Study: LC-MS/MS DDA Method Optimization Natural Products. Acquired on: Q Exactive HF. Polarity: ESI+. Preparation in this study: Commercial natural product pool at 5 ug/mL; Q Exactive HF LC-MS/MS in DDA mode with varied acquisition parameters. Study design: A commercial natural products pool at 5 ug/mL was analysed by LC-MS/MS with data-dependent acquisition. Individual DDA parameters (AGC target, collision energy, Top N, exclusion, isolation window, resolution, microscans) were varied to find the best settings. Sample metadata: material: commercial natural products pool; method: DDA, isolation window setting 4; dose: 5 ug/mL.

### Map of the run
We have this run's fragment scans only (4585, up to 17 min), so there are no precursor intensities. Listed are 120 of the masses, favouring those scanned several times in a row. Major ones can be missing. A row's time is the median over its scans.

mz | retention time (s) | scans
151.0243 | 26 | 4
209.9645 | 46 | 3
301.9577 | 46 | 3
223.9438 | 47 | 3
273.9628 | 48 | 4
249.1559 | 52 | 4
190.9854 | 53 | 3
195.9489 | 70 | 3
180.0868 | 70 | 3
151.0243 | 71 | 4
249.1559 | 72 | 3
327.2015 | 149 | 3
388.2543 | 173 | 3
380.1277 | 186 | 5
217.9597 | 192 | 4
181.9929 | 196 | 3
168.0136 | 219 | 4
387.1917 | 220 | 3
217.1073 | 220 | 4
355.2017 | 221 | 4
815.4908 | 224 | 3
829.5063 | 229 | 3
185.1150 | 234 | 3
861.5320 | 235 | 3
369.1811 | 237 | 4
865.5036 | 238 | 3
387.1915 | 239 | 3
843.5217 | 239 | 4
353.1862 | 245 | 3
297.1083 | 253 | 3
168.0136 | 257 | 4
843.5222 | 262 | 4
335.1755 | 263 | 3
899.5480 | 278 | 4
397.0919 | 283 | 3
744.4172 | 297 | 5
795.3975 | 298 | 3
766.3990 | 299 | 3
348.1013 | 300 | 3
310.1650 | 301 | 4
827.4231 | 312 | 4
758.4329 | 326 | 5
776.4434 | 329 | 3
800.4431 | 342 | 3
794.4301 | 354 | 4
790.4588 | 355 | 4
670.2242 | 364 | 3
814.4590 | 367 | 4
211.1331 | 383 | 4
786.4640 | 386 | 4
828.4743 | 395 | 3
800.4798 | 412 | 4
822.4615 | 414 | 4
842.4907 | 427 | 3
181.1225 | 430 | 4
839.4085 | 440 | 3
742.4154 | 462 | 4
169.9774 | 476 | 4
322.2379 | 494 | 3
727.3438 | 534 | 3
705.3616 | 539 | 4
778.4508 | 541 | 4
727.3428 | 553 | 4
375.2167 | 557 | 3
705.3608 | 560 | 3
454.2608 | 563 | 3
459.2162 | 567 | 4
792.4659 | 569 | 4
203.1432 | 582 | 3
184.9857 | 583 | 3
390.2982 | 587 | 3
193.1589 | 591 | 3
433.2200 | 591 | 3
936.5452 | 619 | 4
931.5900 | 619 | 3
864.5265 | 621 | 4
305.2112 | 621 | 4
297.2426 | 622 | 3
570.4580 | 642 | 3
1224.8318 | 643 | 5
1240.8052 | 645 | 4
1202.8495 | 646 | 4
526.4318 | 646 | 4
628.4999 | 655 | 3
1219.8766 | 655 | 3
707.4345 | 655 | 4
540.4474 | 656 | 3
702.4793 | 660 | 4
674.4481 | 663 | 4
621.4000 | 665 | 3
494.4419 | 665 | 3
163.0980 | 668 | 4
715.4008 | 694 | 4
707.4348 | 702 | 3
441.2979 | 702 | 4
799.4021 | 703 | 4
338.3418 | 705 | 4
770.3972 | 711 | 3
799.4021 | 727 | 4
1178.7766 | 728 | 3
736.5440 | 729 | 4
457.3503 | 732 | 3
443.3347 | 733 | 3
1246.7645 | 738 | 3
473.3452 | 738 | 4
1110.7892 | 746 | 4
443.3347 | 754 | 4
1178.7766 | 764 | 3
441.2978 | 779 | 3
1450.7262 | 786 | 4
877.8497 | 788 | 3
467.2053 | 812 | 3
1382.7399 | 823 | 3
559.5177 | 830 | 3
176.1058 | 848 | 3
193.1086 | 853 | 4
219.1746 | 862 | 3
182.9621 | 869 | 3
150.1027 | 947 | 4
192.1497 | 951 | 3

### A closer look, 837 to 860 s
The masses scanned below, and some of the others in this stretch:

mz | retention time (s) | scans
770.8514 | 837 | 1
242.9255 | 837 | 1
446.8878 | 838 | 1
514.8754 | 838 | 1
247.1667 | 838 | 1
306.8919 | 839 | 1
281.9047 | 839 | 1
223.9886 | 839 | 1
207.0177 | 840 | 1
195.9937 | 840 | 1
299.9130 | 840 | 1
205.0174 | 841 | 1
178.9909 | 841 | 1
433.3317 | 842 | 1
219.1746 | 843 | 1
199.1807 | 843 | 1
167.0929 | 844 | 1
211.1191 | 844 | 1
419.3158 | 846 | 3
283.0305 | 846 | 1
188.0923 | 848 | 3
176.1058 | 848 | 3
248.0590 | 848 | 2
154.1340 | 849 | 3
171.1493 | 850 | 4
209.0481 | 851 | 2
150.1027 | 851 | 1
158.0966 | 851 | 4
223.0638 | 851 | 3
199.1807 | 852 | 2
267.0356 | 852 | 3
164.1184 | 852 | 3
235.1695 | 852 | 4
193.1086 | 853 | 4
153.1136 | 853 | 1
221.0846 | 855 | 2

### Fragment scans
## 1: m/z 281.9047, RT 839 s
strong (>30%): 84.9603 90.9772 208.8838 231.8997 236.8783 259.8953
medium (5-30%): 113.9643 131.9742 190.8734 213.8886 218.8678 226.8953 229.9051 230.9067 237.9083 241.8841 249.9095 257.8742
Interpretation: Reads as inorganic or metal-containing ion.

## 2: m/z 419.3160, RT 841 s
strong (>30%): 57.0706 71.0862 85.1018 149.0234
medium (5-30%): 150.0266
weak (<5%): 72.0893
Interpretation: Ion C26H43O4+, likely [M+H]+ of C26H42O4; structure open. Class: Benzene and substituted derivatives.
Peak assignments:
m/z 57.0706 C4H9+
m/z 71.0862 C5H11+
m/z 85.1018 C6H13+
m/z 149.0234 C8H5O3+

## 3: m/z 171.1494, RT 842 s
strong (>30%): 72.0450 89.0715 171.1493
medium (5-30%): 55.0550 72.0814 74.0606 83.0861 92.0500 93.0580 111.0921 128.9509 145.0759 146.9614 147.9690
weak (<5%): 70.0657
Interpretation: Ion C9H19N2O+, likely [M+H]+ of C9H18N2O; structure open.
Candidates for C9H18N2O [M+H]+, with the chance of each:
3-Cyclohexyl-1,1-dimethylurea, CN(C)C(=O)NC1CCCCC1 (0.15)
none of these (0.85)
Peak assignments:
m/z 55.0550 C4H7+
m/z 70.0657 C4H8N+
m/z 72.0450 C3H6NO+ (loss of C6H13N)
m/z 72.0814 C4H10N+ (loss of C5H9NO)
m/z 74.0606 C3H8NO+ (loss of C6H11N)
m/z 83.0861 C6H11+ (loss of C3H8N2O)
m/z 89.0715 C3H9N2O+ (loss of C6H10)
m/z 92.0500 C6H6N+
m/z 111.0921 C6H11N2+ (loss of C3H8O)
m/z 171.1493 precursor

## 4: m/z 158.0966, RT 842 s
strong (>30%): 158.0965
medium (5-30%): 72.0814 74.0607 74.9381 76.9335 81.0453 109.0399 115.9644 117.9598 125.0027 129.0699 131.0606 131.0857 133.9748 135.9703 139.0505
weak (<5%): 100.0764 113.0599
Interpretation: Best ion formula, uncertain: C11H12N+. This scan alone may not settle the call.

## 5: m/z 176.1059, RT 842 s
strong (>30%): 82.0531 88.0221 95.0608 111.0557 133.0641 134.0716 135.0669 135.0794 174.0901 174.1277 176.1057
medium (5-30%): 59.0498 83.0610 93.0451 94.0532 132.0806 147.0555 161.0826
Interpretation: Fragments with one fitting formula: 161.0826 C8H9N4+, 135.0669 C6H7N4+, 134.0716 C7H8N3+, 132.0806 C9H10N+. No confident formula. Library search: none.

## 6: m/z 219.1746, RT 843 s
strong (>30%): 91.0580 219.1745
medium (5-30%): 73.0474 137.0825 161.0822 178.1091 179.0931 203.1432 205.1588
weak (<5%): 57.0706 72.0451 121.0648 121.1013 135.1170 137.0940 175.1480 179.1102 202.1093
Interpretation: Ion formula C15H23O+; adduct and structure open. This scan alone may not settle the call.

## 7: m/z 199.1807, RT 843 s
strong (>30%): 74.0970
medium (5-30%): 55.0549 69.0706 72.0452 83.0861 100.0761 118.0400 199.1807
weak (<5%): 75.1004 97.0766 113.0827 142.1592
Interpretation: Ion C11H23N2O+, likely [M+H]+ of C11H22N2O; structure open. Class: Organic carbonic acids and derivatives.
Candidates for C11H22N2O [M+H]+, with the chance of each:
3-cyclohexyl-1,1-diethylurea, CCN(CC)C(=O)NC1CCCCC1 (0.20)
none of these (0.80)
Peak assignments:
m/z 55.0549 C4H7+
m/z 69.0706 C5H9+
m/z 72.0452 C3H6NO+
m/z 74.0970 C4H12N+
m/z 83.0861 C6H11+
m/z 97.0766 C5H9N2+
m/z 100.0761 C5H10NO+ (loss of C6H13N)
m/z 142.1592 C9H20N+ (loss of C2H3NO)
m/z 199.1807 precursor

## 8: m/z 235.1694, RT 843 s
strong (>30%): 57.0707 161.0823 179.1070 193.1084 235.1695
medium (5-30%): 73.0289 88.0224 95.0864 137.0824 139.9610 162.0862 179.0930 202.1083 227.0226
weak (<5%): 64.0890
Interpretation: Ion formula C15H23O2+; adduct and structure open. This scan alone may not settle the call.

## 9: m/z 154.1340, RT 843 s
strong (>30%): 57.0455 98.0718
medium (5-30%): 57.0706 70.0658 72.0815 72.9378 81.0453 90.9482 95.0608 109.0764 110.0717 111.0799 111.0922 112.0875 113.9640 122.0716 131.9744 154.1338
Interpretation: Ion formula C8H16N3+; adduct and structure open.
Peak assignments:
m/z 57.0455 C2H5N2+ (loss of C6H11N)
m/z 57.0706 C4H9+ (loss of C4H7N3)
m/z 70.0658 C4H8N+ (loss of C4H8N2)
m/z 72.0815 C4H10N+ (loss of C4H6N2)
m/z 81.0453 C4H5N2+ (loss of C4H11N)
m/z 95.0608 C5H7N2+ (loss of C3H9N)
m/z 98.0718 C4H8N3+ (loss of C4H8)
m/z 109.0764 C6H9N2+ (loss of C2H7N)
m/z 110.0717 C5H8N3+ (loss of C3H8)
m/z 111.0922 C6H11N2+ (loss of C2H5N)
m/z 112.0875 C5H10N3+ (loss of C3H6)
m/z 154.1338 precursor

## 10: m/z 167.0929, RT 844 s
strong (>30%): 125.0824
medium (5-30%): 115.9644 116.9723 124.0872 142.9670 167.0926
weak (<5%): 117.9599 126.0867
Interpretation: Ion C7H11N4O+, likely [M+H]+ of C7H10N4O; structure open. Class: Organonitrogen compounds.
Candidates for C7H10N4O [M+H]+, with the chance of each:
CC(=O)Nc1nc(C)nc(C)n1 (in silico) (0.06)
CC(=O)Nc1nnc(C)c(C)n1 (in silico) (0.05)
N-[6-(methylamino)pyrimidin-4-yl]acetamide, CNc1cc(NC(C)=O)ncn1 (0.04)
none of these (0.85)
Peak assignments:
m/z 124.0872 C6H10N3+ (loss of HNCO)
m/z 125.0824 C5H9N4+ (loss of C2H2O)
m/z 167.0926 precursor

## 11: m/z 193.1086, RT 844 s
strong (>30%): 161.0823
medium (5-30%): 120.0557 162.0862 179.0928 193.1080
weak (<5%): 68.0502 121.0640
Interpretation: Ion C9H13N4O+, likely [M+H]+ of C9H12N4O; structure open.
Peak assignments:
m/z 68.0502 C4H6N+
m/z 120.0557 C6H6N3+ (loss of C3H7NO)
m/z 161.0823 C8H9N4+ (loss of CH4O)
m/z 179.0928 C8H11N4O+ (loss of CH2)
m/z 193.1080 precursor

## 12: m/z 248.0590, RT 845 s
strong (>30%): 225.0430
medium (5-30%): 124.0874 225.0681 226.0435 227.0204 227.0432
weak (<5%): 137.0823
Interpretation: Reads as siloxane background ion.

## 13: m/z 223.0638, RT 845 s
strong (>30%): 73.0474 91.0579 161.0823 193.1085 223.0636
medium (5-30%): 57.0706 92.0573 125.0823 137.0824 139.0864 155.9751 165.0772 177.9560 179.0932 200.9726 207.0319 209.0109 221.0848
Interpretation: Reads as metal adduct ion. This scan alone may not settle the call.

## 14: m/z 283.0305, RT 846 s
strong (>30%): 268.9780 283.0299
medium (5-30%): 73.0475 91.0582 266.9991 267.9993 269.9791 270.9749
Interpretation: Reads as inorganic or metal-containing ion. This scan alone may not settle the call.

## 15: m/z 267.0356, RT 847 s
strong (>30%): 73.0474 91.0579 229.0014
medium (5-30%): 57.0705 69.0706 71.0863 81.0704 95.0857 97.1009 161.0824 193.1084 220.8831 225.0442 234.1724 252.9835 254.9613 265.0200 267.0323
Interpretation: Reads as metal adduct ion. This scan alone may not settle the call.

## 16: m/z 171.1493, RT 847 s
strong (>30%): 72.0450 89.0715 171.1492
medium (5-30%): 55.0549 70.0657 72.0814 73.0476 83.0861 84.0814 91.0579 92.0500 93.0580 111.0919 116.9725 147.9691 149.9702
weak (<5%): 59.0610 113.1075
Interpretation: Ion C9H19N2O+, likely [M+H]+ of C9H18N2O; structure open.
Candidates for C9H18N2O [M+H]+, with the chance of each:
3-Cyclohexyl-1,1-dimethylurea, CN(C)C(=O)NC1CCCCC1 (0.14)
none of these (0.86)
Peak assignments:
m/z 55.0549 C4H7+
m/z 59.0610 C2H7N2+
m/z 70.0657 C4H8N+
m/z 72.0450 C3H6NO+ (loss of C6H13N)
m/z 72.0814 C4H10N+ (loss of C5H9NO)
m/z 83.0861 C6H11+ (loss of C3H8N2O)
m/z 84.0814 C5H10N+ (loss of C4H9NO)
m/z 89.0715 C3H9N2O+ (loss of C6H10)
m/z 92.0500 C6H6N+
m/z 111.0919 C6H11N2+ (loss of C3H8O)
m/z 113.1075 C6H13N2+ (loss of C3H6O)
m/z 171.1492 precursor

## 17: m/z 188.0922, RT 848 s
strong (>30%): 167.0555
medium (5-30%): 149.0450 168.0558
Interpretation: Reads as siloxane background ion.

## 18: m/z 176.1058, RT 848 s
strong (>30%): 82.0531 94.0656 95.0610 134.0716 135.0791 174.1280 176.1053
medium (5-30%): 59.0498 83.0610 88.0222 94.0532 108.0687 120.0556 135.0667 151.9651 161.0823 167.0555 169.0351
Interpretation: Fragments with one fitting formula: 161.0823 C8H9N4+, 135.0667 C6H7N4+, 134.0716 C7H8N3+, 120.0556 C6H6N3+, 94.0656 C6H8N+. No confident formula. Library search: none.

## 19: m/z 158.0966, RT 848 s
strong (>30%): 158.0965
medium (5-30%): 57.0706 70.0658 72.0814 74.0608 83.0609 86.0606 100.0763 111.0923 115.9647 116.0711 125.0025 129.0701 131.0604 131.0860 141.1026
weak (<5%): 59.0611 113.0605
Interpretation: Best ion formula, uncertain: C11H12N+.

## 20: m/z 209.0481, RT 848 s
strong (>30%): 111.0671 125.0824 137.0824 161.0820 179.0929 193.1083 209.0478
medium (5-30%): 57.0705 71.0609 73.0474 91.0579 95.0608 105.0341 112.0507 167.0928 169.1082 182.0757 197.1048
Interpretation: Reads as siloxane background ion. This scan alone may not settle the call.

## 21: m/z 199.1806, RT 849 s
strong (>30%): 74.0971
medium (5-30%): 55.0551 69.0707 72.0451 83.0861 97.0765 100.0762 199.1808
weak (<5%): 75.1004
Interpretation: Ion C11H23N2O+, likely [M+H]+ of C11H22N2O; structure open. Class: Organic carbonic acids and derivatives.
Candidates for C11H22N2O [M+H]+, with the chance of each:
3-cyclohexyl-1,1-diethylurea, CCN(CC)C(=O)NC1CCCCC1 (0.20)
none of these (0.80)
Peak assignments:
m/z 55.0551 C4H7+
m/z 69.0707 C5H9+
m/z 72.0451 C3H6NO+
m/z 74.0971 C4H12N+
m/z 83.0861 C6H11+
m/z 97.0765 C5H9N2+
m/z 100.0762 C5H10NO+ (loss of C6H13N)
m/z 199.1808 precursor

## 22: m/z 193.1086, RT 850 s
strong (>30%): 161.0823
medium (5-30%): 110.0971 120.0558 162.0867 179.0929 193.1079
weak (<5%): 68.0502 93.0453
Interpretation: Ion C9H13N4O+, likely [M+H]+ of C9H12N4O; structure open.
Peak assignments:
m/z 68.0502 C4H6N+
m/z 93.0453 C5H5N2+
m/z 110.0971 C7H12N+ (loss of C2HN3O)
m/z 120.0558 C6H6N3+ (loss of C3H7NO)
m/z 161.0823 C8H9N4+ (loss of CH4O)
m/z 179.0929 C8H11N4O+ (loss of CH2)
m/z 193.1079 precursor

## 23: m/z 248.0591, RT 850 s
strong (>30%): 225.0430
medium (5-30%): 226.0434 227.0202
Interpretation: Reads as siloxane background ion.

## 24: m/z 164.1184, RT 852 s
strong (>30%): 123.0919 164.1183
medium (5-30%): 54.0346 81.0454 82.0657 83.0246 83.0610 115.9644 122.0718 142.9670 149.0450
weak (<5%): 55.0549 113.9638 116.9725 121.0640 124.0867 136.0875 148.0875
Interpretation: Ion formula C9H14N3+; adduct and structure open.
Peak assignments:
m/z 54.0346 C3H4N+
m/z 55.0549 C4H7+
m/z 81.0454 C4H5N2+ (loss of C5H9N)
m/z 82.0657 C5H8N+ (loss of C4H6N2)
m/z 83.0610 C4H7N2+ (loss of C5H7N)
m/z 122.0718 C6H8N3+ (loss of C3H6)
m/z 123.0919 C7H11N2+ (loss of C2H3N)
m/z 124.0867 C6H10N3+ (loss of C3H4)
m/z 136.0875 C7H10N3+ (loss of C2H4)
m/z 148.0875 C8H10N3+ (loss of CH4)
m/z 164.1183 precursor

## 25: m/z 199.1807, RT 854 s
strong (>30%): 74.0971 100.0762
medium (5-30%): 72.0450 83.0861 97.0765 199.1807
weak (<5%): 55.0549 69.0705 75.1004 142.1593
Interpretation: Ion C11H23N2O+, likely [M+H]+ of C11H22N2O; structure open. Class: Organic carbonic acids and derivatives.
Candidates for C11H22N2O [M+H]+, with the chance of each:
3-cyclohexyl-1,1-diethylurea, CCN(CC)C(=O)NC1CCCCC1 (0.20)
none of these (0.80)
Peak assignments:
m/z 55.0549 C4H7+
m/z 69.0705 C5H9+
m/z 72.0450 C3H6NO+
m/z 74.0971 C4H12N+
m/z 83.0861 C6H11+
m/z 97.0765 C5H9N2+
m/z 100.0762 C5H10NO+ (loss of C6H13N)
m/z 142.1593 C9H20N+ (loss of C2H3NO)
m/z 199.1807 precursor

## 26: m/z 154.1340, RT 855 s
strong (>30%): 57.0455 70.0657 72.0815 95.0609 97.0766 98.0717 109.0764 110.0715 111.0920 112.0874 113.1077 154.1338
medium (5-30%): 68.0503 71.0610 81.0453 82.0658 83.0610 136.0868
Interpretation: Ion formula C8H16N3+; adduct and structure open.
Peak assignments:
m/z 57.0455 C2H5N2+ (loss of C6H11N)
m/z 68.0503 C4H6N+ (loss of C4H10N2)
m/z 70.0657 C4H8N+ (loss of C4H8N2)
m/z 71.0610 C3H7N2+ (loss of C5H9N)
m/z 72.0815 C4H10N+ (loss of C4H6N2)
m/z 81.0453 C4H5N2+ (loss of C4H11N)
m/z 82.0658 C5H8N+ (loss of C3H8N2)
m/z 83.0610 C4H7N2+ (loss of C4H9N)
m/z 95.0609 C5H7N2+ (loss of C3H9N)
m/z 97.0766 C5H9N2+ (loss of C3H7N)
m/z 98.0717 C4H8N3+ (loss of C4H8)
m/z 109.0764 C6H9N2+ (loss of C2H7N)
m/z 110.0715 C5H8N3+ (loss of C3H8)
m/z 111.0920 C6H11N2+ (loss of C2H5N)
m/z 112.0874 C5H10N3+ (loss of C3H6)
m/z 113.1077 C6H13N2+ (loss of C2H3N)
m/z 154.1338 precursor

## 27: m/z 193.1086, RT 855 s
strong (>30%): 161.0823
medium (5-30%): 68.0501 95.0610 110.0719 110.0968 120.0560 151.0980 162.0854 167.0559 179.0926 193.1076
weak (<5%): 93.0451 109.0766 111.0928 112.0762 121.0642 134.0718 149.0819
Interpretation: Ion formula C9H13N4O+; adduct and structure open.
Peak assignments:
m/z 68.0501 C4H6N+
m/z 93.0451 C5H5N2+
m/z 95.0610 C5H7N2+ (loss of C4H6N2O)
m/z 109.0766 C6H9N2+ (loss of C3H4N2O)
m/z 110.0719 C5H8N3+ (loss of C4H5NO)
m/z 110.0968 C7H12N+ (loss of C2HN3O)
m/z 111.0928 C6H11N2+ (loss of C3H2N2O)
m/z 112.0762 C6H10NO+ (loss of C3H3N3)
m/z 120.0560 C6H6N3+ (loss of C3H7NO)
m/z 134.0718 C7H8N3+ (loss of C2H5NO)
m/z 149.0819 C7H9N4+ (loss of C2H4O)
m/z 151.0980 C7H11N4+ (loss of C2H2O)
m/z 161.0823 C8H9N4+ (loss of CH4O)
m/z 179.0926 C8H11N4O+ (loss of CH2)
m/z 193.1076 precursor

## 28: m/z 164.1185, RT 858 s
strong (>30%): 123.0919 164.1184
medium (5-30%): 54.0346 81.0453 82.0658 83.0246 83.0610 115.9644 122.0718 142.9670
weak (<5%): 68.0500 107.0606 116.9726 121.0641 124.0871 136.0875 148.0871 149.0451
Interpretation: Ion formula C9H14N3+; adduct and structure open.
Peak assignments:
m/z 54.0346 C3H4N+
m/z 68.0500 C4H6N+ (loss of C5H8N2)
m/z 81.0453 C4H5N2+ (loss of C5H9N)
m/z 82.0658 C5H8N+ (loss of C4H6N2)
m/z 83.0610 C4H7N2+ (loss of C5H7N)
m/z 107.0606 C6H7N2+ (loss of C3H7N)
m/z 122.0718 C6H8N3+ (loss of C3H6)
m/z 123.0919 C7H11N2+ (loss of C2H3N)
m/z 124.0871 C6H10N3+ (loss of C3H4)
m/z 136.0875 C7H10N3+ (loss of C2H4)
m/z 148.0871 C8H10N3+ (loss of CH4)
m/z 164.1184 precursor

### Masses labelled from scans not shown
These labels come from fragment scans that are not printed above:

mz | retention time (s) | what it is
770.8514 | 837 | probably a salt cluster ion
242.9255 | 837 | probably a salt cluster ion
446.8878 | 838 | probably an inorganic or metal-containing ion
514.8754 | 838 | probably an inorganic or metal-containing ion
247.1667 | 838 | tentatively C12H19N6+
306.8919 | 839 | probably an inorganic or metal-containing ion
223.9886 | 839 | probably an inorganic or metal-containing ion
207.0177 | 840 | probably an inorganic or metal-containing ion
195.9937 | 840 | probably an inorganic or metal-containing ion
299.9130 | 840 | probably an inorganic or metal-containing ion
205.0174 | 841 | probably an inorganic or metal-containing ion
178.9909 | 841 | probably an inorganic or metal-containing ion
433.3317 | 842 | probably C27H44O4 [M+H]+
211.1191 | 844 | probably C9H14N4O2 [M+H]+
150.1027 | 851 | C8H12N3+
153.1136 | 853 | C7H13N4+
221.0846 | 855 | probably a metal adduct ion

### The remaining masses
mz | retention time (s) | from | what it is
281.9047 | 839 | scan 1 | probably an inorganic or metal-containing ion
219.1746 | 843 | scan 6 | probably C15H23O+
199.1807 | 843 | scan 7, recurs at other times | probably C11H22N2O [M+H]+ (perhaps background, or a peak's tail)
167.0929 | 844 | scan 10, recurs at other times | probably C7H10N4O [M+H]+ (perhaps background, or a peak's tail)
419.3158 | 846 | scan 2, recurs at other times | probably C26H42O4 [M+H]+ (perhaps background, or a peak's tail)
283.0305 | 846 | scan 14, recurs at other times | probably an inorganic or metal-containing ion (perhaps background, or a peak's tail)
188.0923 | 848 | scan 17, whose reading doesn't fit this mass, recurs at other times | unknown (perhaps background, or a peak's tail)
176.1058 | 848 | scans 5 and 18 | unknown
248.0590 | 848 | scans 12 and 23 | probably a siloxane background ion
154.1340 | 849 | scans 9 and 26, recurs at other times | C8H16N3+ (perhaps background, or a peak's tail)
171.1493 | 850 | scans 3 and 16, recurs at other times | probably C9H18N2O [M+H]+ (perhaps background, or a peak's tail)
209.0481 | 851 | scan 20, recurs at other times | probably a siloxane background ion (perhaps background, or a peak's tail)
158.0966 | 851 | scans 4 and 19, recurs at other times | tentatively C11H12N+ (perhaps background, or a peak's tail)
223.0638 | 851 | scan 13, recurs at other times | probably a metal adduct ion (perhaps background, or a peak's tail)
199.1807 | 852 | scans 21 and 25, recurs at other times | probably C11H22N2O [M+H]+ (perhaps background, or a peak's tail)
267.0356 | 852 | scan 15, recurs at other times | probably a metal adduct ion (perhaps background, or a peak's tail)
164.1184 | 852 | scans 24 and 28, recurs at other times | C9H14N3+ (perhaps background, or a peak's tail)
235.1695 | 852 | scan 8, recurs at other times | probably C15H23O2+ (perhaps background, or a peak's tail)
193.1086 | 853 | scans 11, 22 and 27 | probably C9H12N4O [M+H]+